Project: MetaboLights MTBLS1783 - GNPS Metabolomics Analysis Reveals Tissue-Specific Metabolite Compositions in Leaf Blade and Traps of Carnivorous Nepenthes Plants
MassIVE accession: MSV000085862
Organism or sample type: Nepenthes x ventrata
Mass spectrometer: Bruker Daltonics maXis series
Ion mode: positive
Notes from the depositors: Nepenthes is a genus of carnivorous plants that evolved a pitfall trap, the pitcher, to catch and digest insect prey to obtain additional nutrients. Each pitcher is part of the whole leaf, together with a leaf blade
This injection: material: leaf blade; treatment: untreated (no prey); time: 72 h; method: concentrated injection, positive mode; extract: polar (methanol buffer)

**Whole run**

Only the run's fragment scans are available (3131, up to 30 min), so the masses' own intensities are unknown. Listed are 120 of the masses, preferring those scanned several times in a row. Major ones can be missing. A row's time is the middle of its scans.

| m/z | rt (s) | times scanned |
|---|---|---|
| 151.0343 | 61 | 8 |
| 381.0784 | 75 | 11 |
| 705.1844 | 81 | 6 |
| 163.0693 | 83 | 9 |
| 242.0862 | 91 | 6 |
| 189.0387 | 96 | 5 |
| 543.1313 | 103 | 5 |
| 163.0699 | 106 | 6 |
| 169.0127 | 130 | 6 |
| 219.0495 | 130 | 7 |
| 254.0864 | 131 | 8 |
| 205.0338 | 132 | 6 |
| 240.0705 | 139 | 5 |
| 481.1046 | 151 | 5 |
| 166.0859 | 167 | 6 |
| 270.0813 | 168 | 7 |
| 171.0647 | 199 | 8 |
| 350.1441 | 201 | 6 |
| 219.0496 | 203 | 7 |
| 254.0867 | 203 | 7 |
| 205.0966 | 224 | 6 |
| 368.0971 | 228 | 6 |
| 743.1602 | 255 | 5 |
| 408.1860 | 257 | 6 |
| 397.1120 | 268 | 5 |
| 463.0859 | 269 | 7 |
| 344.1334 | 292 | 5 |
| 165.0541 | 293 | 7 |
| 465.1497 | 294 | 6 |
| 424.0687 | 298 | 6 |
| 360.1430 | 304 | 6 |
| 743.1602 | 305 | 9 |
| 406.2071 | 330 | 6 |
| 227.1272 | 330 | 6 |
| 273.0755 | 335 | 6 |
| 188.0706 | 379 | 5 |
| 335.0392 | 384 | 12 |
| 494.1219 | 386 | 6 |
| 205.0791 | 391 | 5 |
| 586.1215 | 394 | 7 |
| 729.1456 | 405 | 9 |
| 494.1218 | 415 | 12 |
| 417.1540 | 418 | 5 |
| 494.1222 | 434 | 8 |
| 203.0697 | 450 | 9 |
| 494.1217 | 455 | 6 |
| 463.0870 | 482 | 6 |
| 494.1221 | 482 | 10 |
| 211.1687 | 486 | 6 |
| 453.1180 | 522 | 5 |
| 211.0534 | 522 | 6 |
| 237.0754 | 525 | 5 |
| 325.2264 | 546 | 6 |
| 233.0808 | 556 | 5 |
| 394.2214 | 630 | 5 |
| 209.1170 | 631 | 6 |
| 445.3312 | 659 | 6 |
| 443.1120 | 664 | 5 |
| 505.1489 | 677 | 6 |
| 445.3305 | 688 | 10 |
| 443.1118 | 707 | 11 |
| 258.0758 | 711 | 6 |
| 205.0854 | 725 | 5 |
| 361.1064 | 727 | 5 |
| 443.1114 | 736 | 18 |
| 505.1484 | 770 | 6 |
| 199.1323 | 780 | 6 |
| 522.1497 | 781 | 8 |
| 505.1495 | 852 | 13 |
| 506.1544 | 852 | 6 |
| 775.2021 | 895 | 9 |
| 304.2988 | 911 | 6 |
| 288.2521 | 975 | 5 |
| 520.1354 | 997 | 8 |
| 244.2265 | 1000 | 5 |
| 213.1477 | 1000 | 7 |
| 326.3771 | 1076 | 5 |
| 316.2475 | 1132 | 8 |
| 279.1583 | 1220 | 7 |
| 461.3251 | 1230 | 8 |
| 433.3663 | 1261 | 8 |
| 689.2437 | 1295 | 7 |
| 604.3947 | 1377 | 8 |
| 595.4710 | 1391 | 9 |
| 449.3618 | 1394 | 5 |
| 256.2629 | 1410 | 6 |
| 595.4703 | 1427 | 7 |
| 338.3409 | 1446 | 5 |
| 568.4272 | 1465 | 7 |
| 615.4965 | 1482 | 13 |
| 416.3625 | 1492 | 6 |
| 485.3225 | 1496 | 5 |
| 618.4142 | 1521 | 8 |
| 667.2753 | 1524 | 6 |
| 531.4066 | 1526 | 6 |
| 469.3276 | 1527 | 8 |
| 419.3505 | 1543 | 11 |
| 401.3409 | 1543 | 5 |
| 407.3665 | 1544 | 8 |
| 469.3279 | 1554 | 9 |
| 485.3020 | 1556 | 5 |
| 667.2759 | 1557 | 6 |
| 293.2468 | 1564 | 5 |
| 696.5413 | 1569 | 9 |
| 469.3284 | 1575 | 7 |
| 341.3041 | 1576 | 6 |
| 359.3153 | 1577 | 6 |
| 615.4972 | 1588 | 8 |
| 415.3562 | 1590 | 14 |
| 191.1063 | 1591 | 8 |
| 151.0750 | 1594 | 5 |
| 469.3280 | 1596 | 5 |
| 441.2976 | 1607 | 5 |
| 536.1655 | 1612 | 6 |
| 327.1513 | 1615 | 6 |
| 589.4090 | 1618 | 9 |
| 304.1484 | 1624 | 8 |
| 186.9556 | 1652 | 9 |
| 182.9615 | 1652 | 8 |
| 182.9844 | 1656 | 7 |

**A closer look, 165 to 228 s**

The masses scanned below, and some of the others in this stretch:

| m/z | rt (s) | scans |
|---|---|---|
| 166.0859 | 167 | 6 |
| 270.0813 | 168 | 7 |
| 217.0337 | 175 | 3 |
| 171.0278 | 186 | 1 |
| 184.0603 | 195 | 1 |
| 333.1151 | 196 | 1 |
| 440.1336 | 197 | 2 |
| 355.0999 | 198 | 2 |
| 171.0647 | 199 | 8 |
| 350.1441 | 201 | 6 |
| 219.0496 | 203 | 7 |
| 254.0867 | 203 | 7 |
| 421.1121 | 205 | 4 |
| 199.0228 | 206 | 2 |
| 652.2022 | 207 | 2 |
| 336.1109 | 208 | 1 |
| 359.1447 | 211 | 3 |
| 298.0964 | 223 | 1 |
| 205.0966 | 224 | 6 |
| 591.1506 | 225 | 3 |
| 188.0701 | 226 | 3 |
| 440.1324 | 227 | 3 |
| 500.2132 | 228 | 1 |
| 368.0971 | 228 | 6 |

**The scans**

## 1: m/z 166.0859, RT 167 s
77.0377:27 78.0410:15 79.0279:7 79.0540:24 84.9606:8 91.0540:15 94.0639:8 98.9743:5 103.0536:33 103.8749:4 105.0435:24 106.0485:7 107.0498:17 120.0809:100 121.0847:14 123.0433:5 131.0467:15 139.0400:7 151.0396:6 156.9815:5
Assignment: C9H12NO2+; most likely C9H11NO2 as [M+H]+. No structure assigned.
Peak formulas, by exact mass:
  123.0433: C7H7O2+ (C2H5N lost)
  120.0809: C8H10N+ (CH2O2 lost)
  107.0498: C7H7O+ (C2H5NO lost)
  103.0536: C8H7+ (CH5NO2 lost)
  94.0639: C6H8N+ (C3H4O2 lost)
  91.0540: C7H7+ (C2H5NO2 lost)
  79.0540: C6H7+ (C3H5NO2 lost)
  77.0377: C6H5+ (C3H7NO2 lost)
Ranked candidates for C9H11NO2 [M+H]+:
  Phenylalanine, NC(Cc1ccccc1)C(=O)O: 43%
  something else: 57%

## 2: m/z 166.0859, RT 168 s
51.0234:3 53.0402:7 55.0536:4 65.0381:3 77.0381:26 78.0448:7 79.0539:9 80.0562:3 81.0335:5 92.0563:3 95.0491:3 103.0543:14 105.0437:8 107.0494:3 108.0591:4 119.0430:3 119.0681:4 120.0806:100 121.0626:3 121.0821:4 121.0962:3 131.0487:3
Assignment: C9H11NO2, seen as [M+H]+; assigned to Phenylalanine, NC(Cc1ccccc1)C(=O)O.
Peak formulas, by exact mass:
  120.0806: C8H10N+ phenylalanine immonium
  103.0543: C8H7+ (CH5NO2 lost)
  81.0335: C5H5O+ (C4H7NO lost)
  79.0539: C6H7+ (*c1ccccc1)
  77.0381: C6H5+ phenyl
Ranked candidates for C9H11NO2 [M+H]+:
  Phenylalanine, NC(Cc1ccccc1)C(=O)O: 90%
  something else: 10%

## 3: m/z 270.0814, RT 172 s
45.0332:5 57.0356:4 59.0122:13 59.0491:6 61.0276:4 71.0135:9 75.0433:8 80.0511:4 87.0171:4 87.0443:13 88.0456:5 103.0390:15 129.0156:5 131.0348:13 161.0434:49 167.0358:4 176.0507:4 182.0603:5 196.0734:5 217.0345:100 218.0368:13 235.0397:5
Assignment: C8H16NO9+; most likely C8H12O9 as [M+NH4]+. No structure assigned.
Peak formulas, by exact mass:
  217.0345: C8H9O7+ (2 H2O + NH3 lost)
  161.0434: C6H9O5+
  103.0390: C4H7O3+
  87.0443: C4H7O2+
  75.0433: C3H7O2+
  71.0135: C3H3O2+
  61.0276: C2H5O2+
  59.0491: C3H7O+
  59.0122: C2H3O2+
  45.0332: C2H5O+

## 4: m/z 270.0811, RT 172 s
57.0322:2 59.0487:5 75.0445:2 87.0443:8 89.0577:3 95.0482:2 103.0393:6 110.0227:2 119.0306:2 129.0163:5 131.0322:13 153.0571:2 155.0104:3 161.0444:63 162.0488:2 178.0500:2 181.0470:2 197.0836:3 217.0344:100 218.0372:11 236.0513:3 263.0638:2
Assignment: C8H16NO9+; most likely C8H12O9 as [M+NH4]+. No structure assigned.
Peak formulas, by exact mass:
  217.0344: C8H9O7+ (2 H2O + NH3 lost)
  161.0444: C6H9O5+
  103.0393: C4H7O3+
  87.0443: C4H7O2+
  59.0487: C3H7O+

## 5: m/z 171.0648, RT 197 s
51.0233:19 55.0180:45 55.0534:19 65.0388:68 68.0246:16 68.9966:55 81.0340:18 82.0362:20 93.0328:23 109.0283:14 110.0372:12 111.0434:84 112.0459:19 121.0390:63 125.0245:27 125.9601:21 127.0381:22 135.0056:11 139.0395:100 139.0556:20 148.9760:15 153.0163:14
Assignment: C8H11O4+; most likely C8H10O4 as [M+H]+. No structure assigned. Class: Phenols.
Peak formulas, by exact mass:
  139.0395: C7H7O3+ (CH4O lost)
  127.0381: C6H7O3+ (C2H4O lost)
  111.0434: C6H7O2+ (C2H4O2 lost)
  109.0283: C6H5O2+ (C2H6O2 lost)
  93.0328: C6H5O+ (C2H6O3 lost)
  81.0340: C5H5O+ (C3H6O3 lost)
  68.9966: C3HO2+
  65.0388: C5H5+
  55.0534: C4H7+
  55.0180: C3H3O+
  51.0233: C4H3+

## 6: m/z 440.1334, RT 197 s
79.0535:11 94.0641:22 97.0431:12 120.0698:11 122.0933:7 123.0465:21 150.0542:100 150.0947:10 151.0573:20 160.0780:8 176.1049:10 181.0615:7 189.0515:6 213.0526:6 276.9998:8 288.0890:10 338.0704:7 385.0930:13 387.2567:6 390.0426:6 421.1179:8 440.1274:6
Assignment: By mass alone: 94.0641 C6H8N+, 79.0535 C6H7+. Formula: undetermined. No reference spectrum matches.

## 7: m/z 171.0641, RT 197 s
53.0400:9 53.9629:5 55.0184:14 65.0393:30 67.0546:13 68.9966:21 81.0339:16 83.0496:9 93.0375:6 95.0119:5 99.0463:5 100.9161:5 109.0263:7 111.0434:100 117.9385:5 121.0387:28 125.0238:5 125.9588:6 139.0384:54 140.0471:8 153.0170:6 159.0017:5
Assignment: Ion formula C8H11O4+; adduct and structure open. Class: Phenols. May be an in-source fragment.
Peak formulas, by exact mass:
  139.0384: C7H7O3+ (CH4O lost)
  125.0238: C6H5O3+ (C2H6O lost)
  111.0434: C6H7O2+ (C2H4O2 lost)
  95.0119: C5H3O2+ (C3H8O2 lost)
  83.0496: C5H7O+ (C3H4O3 lost)
  81.0339: C5H5O+ (C3H6O3 lost)
  68.9966: C3HO2+
  67.0546: C5H7+
  65.0393: C5H5+
  55.0184: C3H3O+

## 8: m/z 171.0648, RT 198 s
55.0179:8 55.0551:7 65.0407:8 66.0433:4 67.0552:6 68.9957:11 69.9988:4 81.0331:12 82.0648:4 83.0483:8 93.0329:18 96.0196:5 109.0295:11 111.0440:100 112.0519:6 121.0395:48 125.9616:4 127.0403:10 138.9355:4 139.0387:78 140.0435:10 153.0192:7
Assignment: Ion formula C8H11O4+; adduct and structure open. May be an in-source fragment.
Peak formulas, by exact mass:
  139.0387: C7H7O3+ (CH4O lost)
  111.0440: C6H7O2+ (C2H4O2 lost)
  93.0329: C6H5O+ (C2H6O3 lost)
  83.0483: C5H7O+ (C3H4O3 lost)
  81.0331: C5H5O+ (C3H6O3 lost)
  55.0179: C3H3O+

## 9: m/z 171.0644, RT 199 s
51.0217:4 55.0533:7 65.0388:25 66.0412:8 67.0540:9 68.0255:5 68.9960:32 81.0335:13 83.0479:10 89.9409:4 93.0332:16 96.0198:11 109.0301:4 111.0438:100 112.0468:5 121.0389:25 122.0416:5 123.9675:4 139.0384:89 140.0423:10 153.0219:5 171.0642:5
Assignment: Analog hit: 2,6-Dimethoxy-4-methylphenol | COc1cc(C)cc(OC)c1O | [M+H]+ | delta +1.9793 | +O -CH2. So [M+H]+ of C8H10O4. Treat the relationship as a lead only.
Peak formulas, by exact mass:
  171.0642: C8H11O4+ (precursor)
  139.0384: C7H7O3+ (CH4O lost)
  111.0438: C6H7O2+ (C2H4O2 lost)
  96.0198: C5H4O2+•
  93.0332: C6H5O+ (C2H6O3 lost)
  81.0335: C5H5O+ (C3H6O3 lost)
  67.0540: C5H7+
  65.0388: C5H5+

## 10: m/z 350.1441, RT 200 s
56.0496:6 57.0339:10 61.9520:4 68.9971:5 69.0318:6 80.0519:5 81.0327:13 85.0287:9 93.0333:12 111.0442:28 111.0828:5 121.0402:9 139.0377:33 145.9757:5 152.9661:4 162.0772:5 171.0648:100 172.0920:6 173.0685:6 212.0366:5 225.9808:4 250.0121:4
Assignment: C14H24NO9+; most likely C14H20O9 as [M+NH4]+. No structure assigned. Class: Organooxygen compounds.
Peak formulas, by exact mass:
  171.0648: C8H11O4+
  139.0377: C7H7O3+
  111.0442: C6H7O2+
  93.0333: C6H5O+
  85.0287: C4H5O2+
  81.0327: C5H5O+
  68.9971: C3HO2+
  57.0339: C3H5O+
Ranked candidates for C14H20O9 [M+NH4]+:
  Koaburaside, COc1cc(OC2OC(CO)C(O)C(O)C2O)cc(OC)c1O: 23%
  Leonuriside A, COc1cc(O)cc(OC)c1OC1OC(CO)C(O)C(O)C1O: 10%
  COc1ccc(O)c(OC2OC(CO)C(O)C(O)C2O)c1OC: 5%
  something else: 62%

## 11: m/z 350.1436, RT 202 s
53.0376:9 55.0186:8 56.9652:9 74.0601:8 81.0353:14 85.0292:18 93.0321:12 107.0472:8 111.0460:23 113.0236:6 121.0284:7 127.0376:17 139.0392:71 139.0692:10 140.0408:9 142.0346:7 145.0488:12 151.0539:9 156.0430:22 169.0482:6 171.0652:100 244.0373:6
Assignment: Ion formula C14H24NO9+; adduct and structure open.
Peak formulas, by exact mass:
  171.0652: C8H11O4+
  169.0482: C8H9O4+
  156.0430: C10H6NO+
  151.0539: C12H7+
  145.0488: C6H9O4+
  139.0392: C7H7O3+
  127.0376: C6H7O3+
  121.0284: C7H5O2+
  113.0236: C5H5O3+
  55.0186: C3H3O+
  53.0376: C4H5+

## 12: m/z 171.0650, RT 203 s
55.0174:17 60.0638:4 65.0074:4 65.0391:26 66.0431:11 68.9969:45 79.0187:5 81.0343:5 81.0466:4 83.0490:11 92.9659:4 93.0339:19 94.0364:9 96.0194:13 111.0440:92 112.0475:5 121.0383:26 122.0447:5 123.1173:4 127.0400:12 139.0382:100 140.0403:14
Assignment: Ion formula C8H11O4+; adduct and structure open. Class: Phenols. May be an in-source fragment.
Peak formulas, by exact mass:
  139.0382: C7H7O3+ (CH4O lost)
  111.0440: C6H7O2+ (C2H4O2 lost)
  96.0194: C5H4O2+•
  93.0339: C6H5O+ (C2H6O3 lost)
  83.0490: C5H7O+ (C3H4O3 lost)
  68.9969: C3HO2+
  65.0391: C5H5+
  55.0174: C3H3O+

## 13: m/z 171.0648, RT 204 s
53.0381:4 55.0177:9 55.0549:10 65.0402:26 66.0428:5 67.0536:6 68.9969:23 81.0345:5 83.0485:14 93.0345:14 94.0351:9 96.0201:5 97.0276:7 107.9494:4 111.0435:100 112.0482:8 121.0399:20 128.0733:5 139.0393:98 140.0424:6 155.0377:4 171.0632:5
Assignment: Ion formula C8H11O4+; adduct and structure open. Class: Phenols. May be an in-source fragment.
Peak formulas, by exact mass:
  171.0632: C8H11O4+ (precursor)
  139.0393: C7H7O3+ (CH4O lost)
  111.0435: C6H7O2+ (C2H4O2 lost)
  97.0276: C5H5O2+ (C3H6O2 lost)
  83.0485: C5H7O+ (C3H4O3 lost)
  68.9969: C3HO2+
  67.0536: C5H7+
  55.0549: C4H7+
  55.0177: C3H3O+
  53.0381: C4H5+

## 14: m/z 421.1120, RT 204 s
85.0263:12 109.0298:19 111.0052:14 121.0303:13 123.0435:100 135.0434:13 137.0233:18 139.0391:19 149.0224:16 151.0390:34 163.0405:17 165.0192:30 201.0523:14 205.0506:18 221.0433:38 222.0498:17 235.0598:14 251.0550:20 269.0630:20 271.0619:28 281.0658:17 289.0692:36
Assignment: Ion formula C20H21O10+; adduct and structure open.
Peak formulas, by exact mass:
  289.0692: C15H13O6+
  281.0658: C13H13O7+
  251.0550: C12H11O6+
  235.0598: C12H11O5+
  221.0433: C11H9O5+
  151.0390: C8H7O3+
  149.0224: C8H5O3+
  139.0391: C7H7O3+
  137.0233: C7H5O3+
  135.0434: C8H7O2+
  123.0435: C7H7O2+
Ranked candidates for C20H20O10 [M+H]+:
  Oc1cc(O)c2c(c1)OC(c1ccc(O)c(O)c1)C(OC1OCC(O)C(O)C1O)=C2: 7%
  OCC1OC(OC2=Cc3c(O)cc(O)cc3OC2c2ccc(O)c(O)c2)C(O)C1O: 7%
  something else: 86%

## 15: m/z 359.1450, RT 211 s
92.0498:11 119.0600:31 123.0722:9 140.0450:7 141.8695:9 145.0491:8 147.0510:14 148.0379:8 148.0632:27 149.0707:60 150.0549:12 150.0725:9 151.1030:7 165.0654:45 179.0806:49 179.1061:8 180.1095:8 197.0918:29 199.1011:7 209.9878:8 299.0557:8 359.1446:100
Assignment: C15H23N2O8+; most likely C15H22N2O8 as [M+H]+. No structure assigned. Class: Pyridines and derivatives.
Peak formulas, by exact mass:
  359.1446: C15H23N2O8+ (precursor)
  197.0918: C9H13N2O3+
  179.1061: C11H15O2+
  179.0806: C9H11N2O2+
  165.0654: C8H9N2O2+
  150.0549: C8H8NO2+
  149.0707: C8H9N2O+
  148.0632: C8H8N2O+•
  148.0379: C8H6NO2+
  145.0491: C6H9O4+
  119.0600: C7H7N2+
  92.0498: C6H6N+

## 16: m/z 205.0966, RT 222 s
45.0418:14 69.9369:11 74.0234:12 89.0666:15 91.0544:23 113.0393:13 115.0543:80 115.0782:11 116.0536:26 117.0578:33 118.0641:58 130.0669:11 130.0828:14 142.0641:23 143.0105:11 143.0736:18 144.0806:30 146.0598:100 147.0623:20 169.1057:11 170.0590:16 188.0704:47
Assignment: C11H12N2O2, [M+H]+: Tryptophan or an isomer (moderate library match). NC(Cc1c[nH]c2ccccc12)C(=O)O.
Peak formulas, by exact mass:
  188.0704: C11H10NO2+ (NH3 lost)
  170.0590: C11H8NO+ (H2O + NH3 lost)
  146.0598: C9H8NO+ (C2H5NO lost)
  144.0806: C10H10N+ (CH3NO2 lost)
  142.0641: C10H8N+ (CH5NO2 lost)
  118.0641: C8H8N+ (C3H5NO2 lost)
  117.0578: C8H7N+•
  115.0543: C9H7+ (C2H6N2O2 lost)
  91.0544: C7H7+

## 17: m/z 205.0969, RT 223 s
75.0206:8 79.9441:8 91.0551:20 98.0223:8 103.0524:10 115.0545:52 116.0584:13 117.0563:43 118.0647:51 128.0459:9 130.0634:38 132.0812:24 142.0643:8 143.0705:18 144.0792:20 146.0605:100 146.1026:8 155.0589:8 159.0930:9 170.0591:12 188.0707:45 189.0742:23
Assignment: Formula C11H12N2O2, ion [M+H]+. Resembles Tryptophan (NC(Cc1c[nH]c2ccccc12)C(=O)O) but not peak for peak; possibly an isomer. (Organoheterocyclic compounds > Indoles and derivatives).
Peak formulas, by exact mass:
  188.0707: C11H10NO2+ (NH3 lost)
  170.0591: C11H8NO+ (H2O + NH3 lost)
  146.0605: C9H8NO+ (C2H5NO lost)
  142.0643: C10H8N+ (CH5NO2 lost)
  132.0812: C9H10N+ (C2H3NO2 lost)
  118.0647: C8H8N+ (C3H5NO2 lost)
  117.0563: C8H7N+•
  115.0545: C9H7+ (C2H6N2O2 lost)

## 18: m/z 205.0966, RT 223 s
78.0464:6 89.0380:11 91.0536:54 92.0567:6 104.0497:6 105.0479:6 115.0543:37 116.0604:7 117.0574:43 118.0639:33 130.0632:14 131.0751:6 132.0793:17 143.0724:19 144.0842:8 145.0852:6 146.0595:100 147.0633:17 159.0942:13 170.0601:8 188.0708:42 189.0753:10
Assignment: Tentative: Tryptophan (C11H12N2O2, [M+H]+), NC(Cc1c[nH]c2ccccc12)C(=O)O, or a close isomer.
Peak formulas, by exact mass:
  188.0708: C11H10NO2+ (NH3 lost)
  170.0601: C11H8NO+ (H2O + NH3 lost)
  146.0595: C9H8NO+ (C2H5NO lost)
  143.0724: C10H9N+•
  118.0639: C8H8N+ (C3H5NO2 lost)
  117.0574: C8H7N+•
  115.0543: C9H7+ (C2H6N2O2 lost)
  91.0536: C7H7+

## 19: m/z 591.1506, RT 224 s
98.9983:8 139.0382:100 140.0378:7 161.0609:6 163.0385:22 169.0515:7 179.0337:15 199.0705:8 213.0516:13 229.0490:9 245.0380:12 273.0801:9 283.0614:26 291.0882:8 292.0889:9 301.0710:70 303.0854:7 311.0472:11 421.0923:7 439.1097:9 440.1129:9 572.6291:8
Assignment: Ion formula probably C31H27O12+. This scan alone may not settle the call.
Peak formulas, by exact mass:
  421.0923: C23H17O8+
  303.0854: C16H15O6+
  301.0710: C16H13O6+
  229.0490: C13H9O4+
  179.0337: C9H7O4+
  163.0385: C9H7O3+
  139.0382: C7H7O3+

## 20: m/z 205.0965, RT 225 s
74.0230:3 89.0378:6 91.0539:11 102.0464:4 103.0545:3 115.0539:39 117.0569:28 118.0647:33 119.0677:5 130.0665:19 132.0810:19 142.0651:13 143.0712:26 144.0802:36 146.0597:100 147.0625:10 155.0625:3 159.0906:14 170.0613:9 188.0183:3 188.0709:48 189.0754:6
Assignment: Tryptophan, C11H12N2O2, [M+H]+, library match (level 2). SMILES NC(Cc1c[nH]c2ccccc12)C(=O)O. (Indoles and derivatives).
Peak formulas, by exact mass:
  188.0709: C11H10NO2+ (NH3 lost)
  159.0906: C10H11N2+ tryptophan immonium
  146.0597: C9H8NO+ (C2H5NO lost)
  144.0802: C10H10N+ (CH3NO2 lost)
  142.0651: C10H8N+ (CH5NO2 lost)
  132.0810: C9H10N+ (*Cc1c[nH]c2ccccc12)
  118.0647: C8H8N+ (*c1c[nH]c2ccccc12)
  117.0569: C8H7N+•
  115.0539: C9H7+ (C2H6N2O2 lost)
  91.0539: C7H7+

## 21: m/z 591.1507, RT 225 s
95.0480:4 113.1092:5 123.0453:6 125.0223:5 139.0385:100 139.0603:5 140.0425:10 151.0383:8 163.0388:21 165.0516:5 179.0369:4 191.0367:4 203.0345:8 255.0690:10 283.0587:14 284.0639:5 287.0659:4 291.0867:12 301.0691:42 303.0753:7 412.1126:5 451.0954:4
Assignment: Ion formula probably C31H27O12+. This scan alone may not settle the call.
Peak formulas, by exact mass:
  301.0691: C16H13O6+
  291.0867: C15H15O6+
  283.0587: C16H11O5+
  255.0690: C8H15O9+
  163.0388: C9H7O3+
  151.0383: C8H7O3+
  139.0603: C4H11O5+
  139.0385: C7H7O3+
  125.0223: C6H5O3+
  95.0480: C6H7O+

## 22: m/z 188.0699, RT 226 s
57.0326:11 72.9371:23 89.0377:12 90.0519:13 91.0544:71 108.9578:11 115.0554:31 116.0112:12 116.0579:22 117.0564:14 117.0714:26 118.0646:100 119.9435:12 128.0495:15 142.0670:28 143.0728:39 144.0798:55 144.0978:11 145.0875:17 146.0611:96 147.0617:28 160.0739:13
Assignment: Elutes with scan 20, and together they fit one molecule, C11H12N2O2, as [M+H]+ there and [M+H-NH3]+ here. The ion is then C11H10NO2+.

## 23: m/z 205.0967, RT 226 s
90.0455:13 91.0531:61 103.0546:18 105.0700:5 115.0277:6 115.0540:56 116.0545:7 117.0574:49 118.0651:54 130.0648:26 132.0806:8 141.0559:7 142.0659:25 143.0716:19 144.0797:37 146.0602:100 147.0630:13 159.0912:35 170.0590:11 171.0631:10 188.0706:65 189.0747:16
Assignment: Level 3: C11H12N2O2 | [M+H]+ | Tryptophan or isomer | NC(Cc1c[nH]c2ccccc12)C(=O)O. Belongs to Indoles and derivatives.
Peak formulas, by exact mass:
  188.0706: C11H10NO2+ (NH3 lost)
  170.0590: C11H8NO+ (H2O + NH3 lost)
  159.0912: C10H11N2+ (CH2O2 lost)
  146.0602: C9H8NO+ (C2H5NO lost)
  144.0797: C10H10N+ (CH3NO2 lost)
  143.0716: C10H9N+•
  132.0806: C9H10N+ (C2H3NO2 lost)
  130.0648: C9H8N+ (C2H5NO2 lost)
  118.0651: C8H8N+ (C3H5NO2 lost)
  117.0574: C8H7N+•
  115.0540: C9H7+ (C2H6N2O2 lost)
  91.0531: C7H7+

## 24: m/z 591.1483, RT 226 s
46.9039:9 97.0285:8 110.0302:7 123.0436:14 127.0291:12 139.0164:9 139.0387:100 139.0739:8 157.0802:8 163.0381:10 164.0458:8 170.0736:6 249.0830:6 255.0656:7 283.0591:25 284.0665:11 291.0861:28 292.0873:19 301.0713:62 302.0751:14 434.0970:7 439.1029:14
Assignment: Ion formula probably C31H27O12+. Class: Flavonoids.
Peak formulas, by exact mass:
  439.1029: C23H19O9+
  301.0713: C16H13O6+
  292.0873: C22H12O+•
  291.0861: C15H15O6+
  284.0665: C16H12O5+•
  283.0591: C16H11O5+
  255.0656: C15H11O4+
  163.0381: C9H7O3+
  139.0387: C7H7O3+
  123.0436: C7H7O2+
  97.0285: C5H5O2+

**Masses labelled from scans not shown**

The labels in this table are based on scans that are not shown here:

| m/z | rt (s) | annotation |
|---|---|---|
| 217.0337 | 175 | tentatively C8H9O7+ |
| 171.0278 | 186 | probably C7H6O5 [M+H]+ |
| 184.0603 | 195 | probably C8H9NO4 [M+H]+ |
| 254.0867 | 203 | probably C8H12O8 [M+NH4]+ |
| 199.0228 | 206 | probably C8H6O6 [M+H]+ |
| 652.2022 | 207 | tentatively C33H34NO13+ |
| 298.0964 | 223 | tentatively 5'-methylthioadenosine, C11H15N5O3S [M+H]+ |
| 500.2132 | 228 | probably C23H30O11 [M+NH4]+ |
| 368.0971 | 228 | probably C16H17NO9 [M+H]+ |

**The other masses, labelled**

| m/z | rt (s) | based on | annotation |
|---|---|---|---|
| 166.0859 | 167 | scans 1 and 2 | Phenylalanine, C9H11NO2 [M+H]+ |
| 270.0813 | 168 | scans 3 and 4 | probably C8H12O9 [M+NH4]+ |
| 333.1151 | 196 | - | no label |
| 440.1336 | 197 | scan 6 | no label |
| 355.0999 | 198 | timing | probably [M+Na]+ of the molecule that gives 350.1441 (C14H20O9) |
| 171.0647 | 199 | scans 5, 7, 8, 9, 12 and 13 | probably C8H10O4 [M+H]+ |
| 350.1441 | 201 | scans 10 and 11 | probably C14H20O9 [M+NH4]+ |
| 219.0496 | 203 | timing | probably [M+H-H2O]+ of the molecule that gives 254.0867 (C8H12O8) |
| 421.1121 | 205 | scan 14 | C20H21O10+ |
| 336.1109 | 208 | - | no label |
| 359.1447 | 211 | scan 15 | probably C15H22N2O8 [M+H]+ |
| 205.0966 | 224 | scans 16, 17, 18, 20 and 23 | putatively Tryptophan, C11H12N2O2 [M+H]+ |
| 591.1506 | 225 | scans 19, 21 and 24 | tentatively C31H27O12+ |
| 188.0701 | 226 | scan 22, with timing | probably [M+H-NH3]+ of the molecule that gives 205.0966 (putatively Tryptophan) |
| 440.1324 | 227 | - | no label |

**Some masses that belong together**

- At 201 s, 2 masses probably come from one molecule, C14H20O9: 350.1441 [M+NH4]+ and 355.0999 [M+Na]+.
- At 203 s, 2 masses probably come from one molecule, C8H12O8: 254.0867 [M+NH4]+ and 219.0496 [M+H-H2O]+.
- At 224 s, 2 masses probably come from one molecule, putatively Tryptophan (C11H12N2O2): 205.0966 [M+H]+ and 188.0701 [M+H-NH3]+.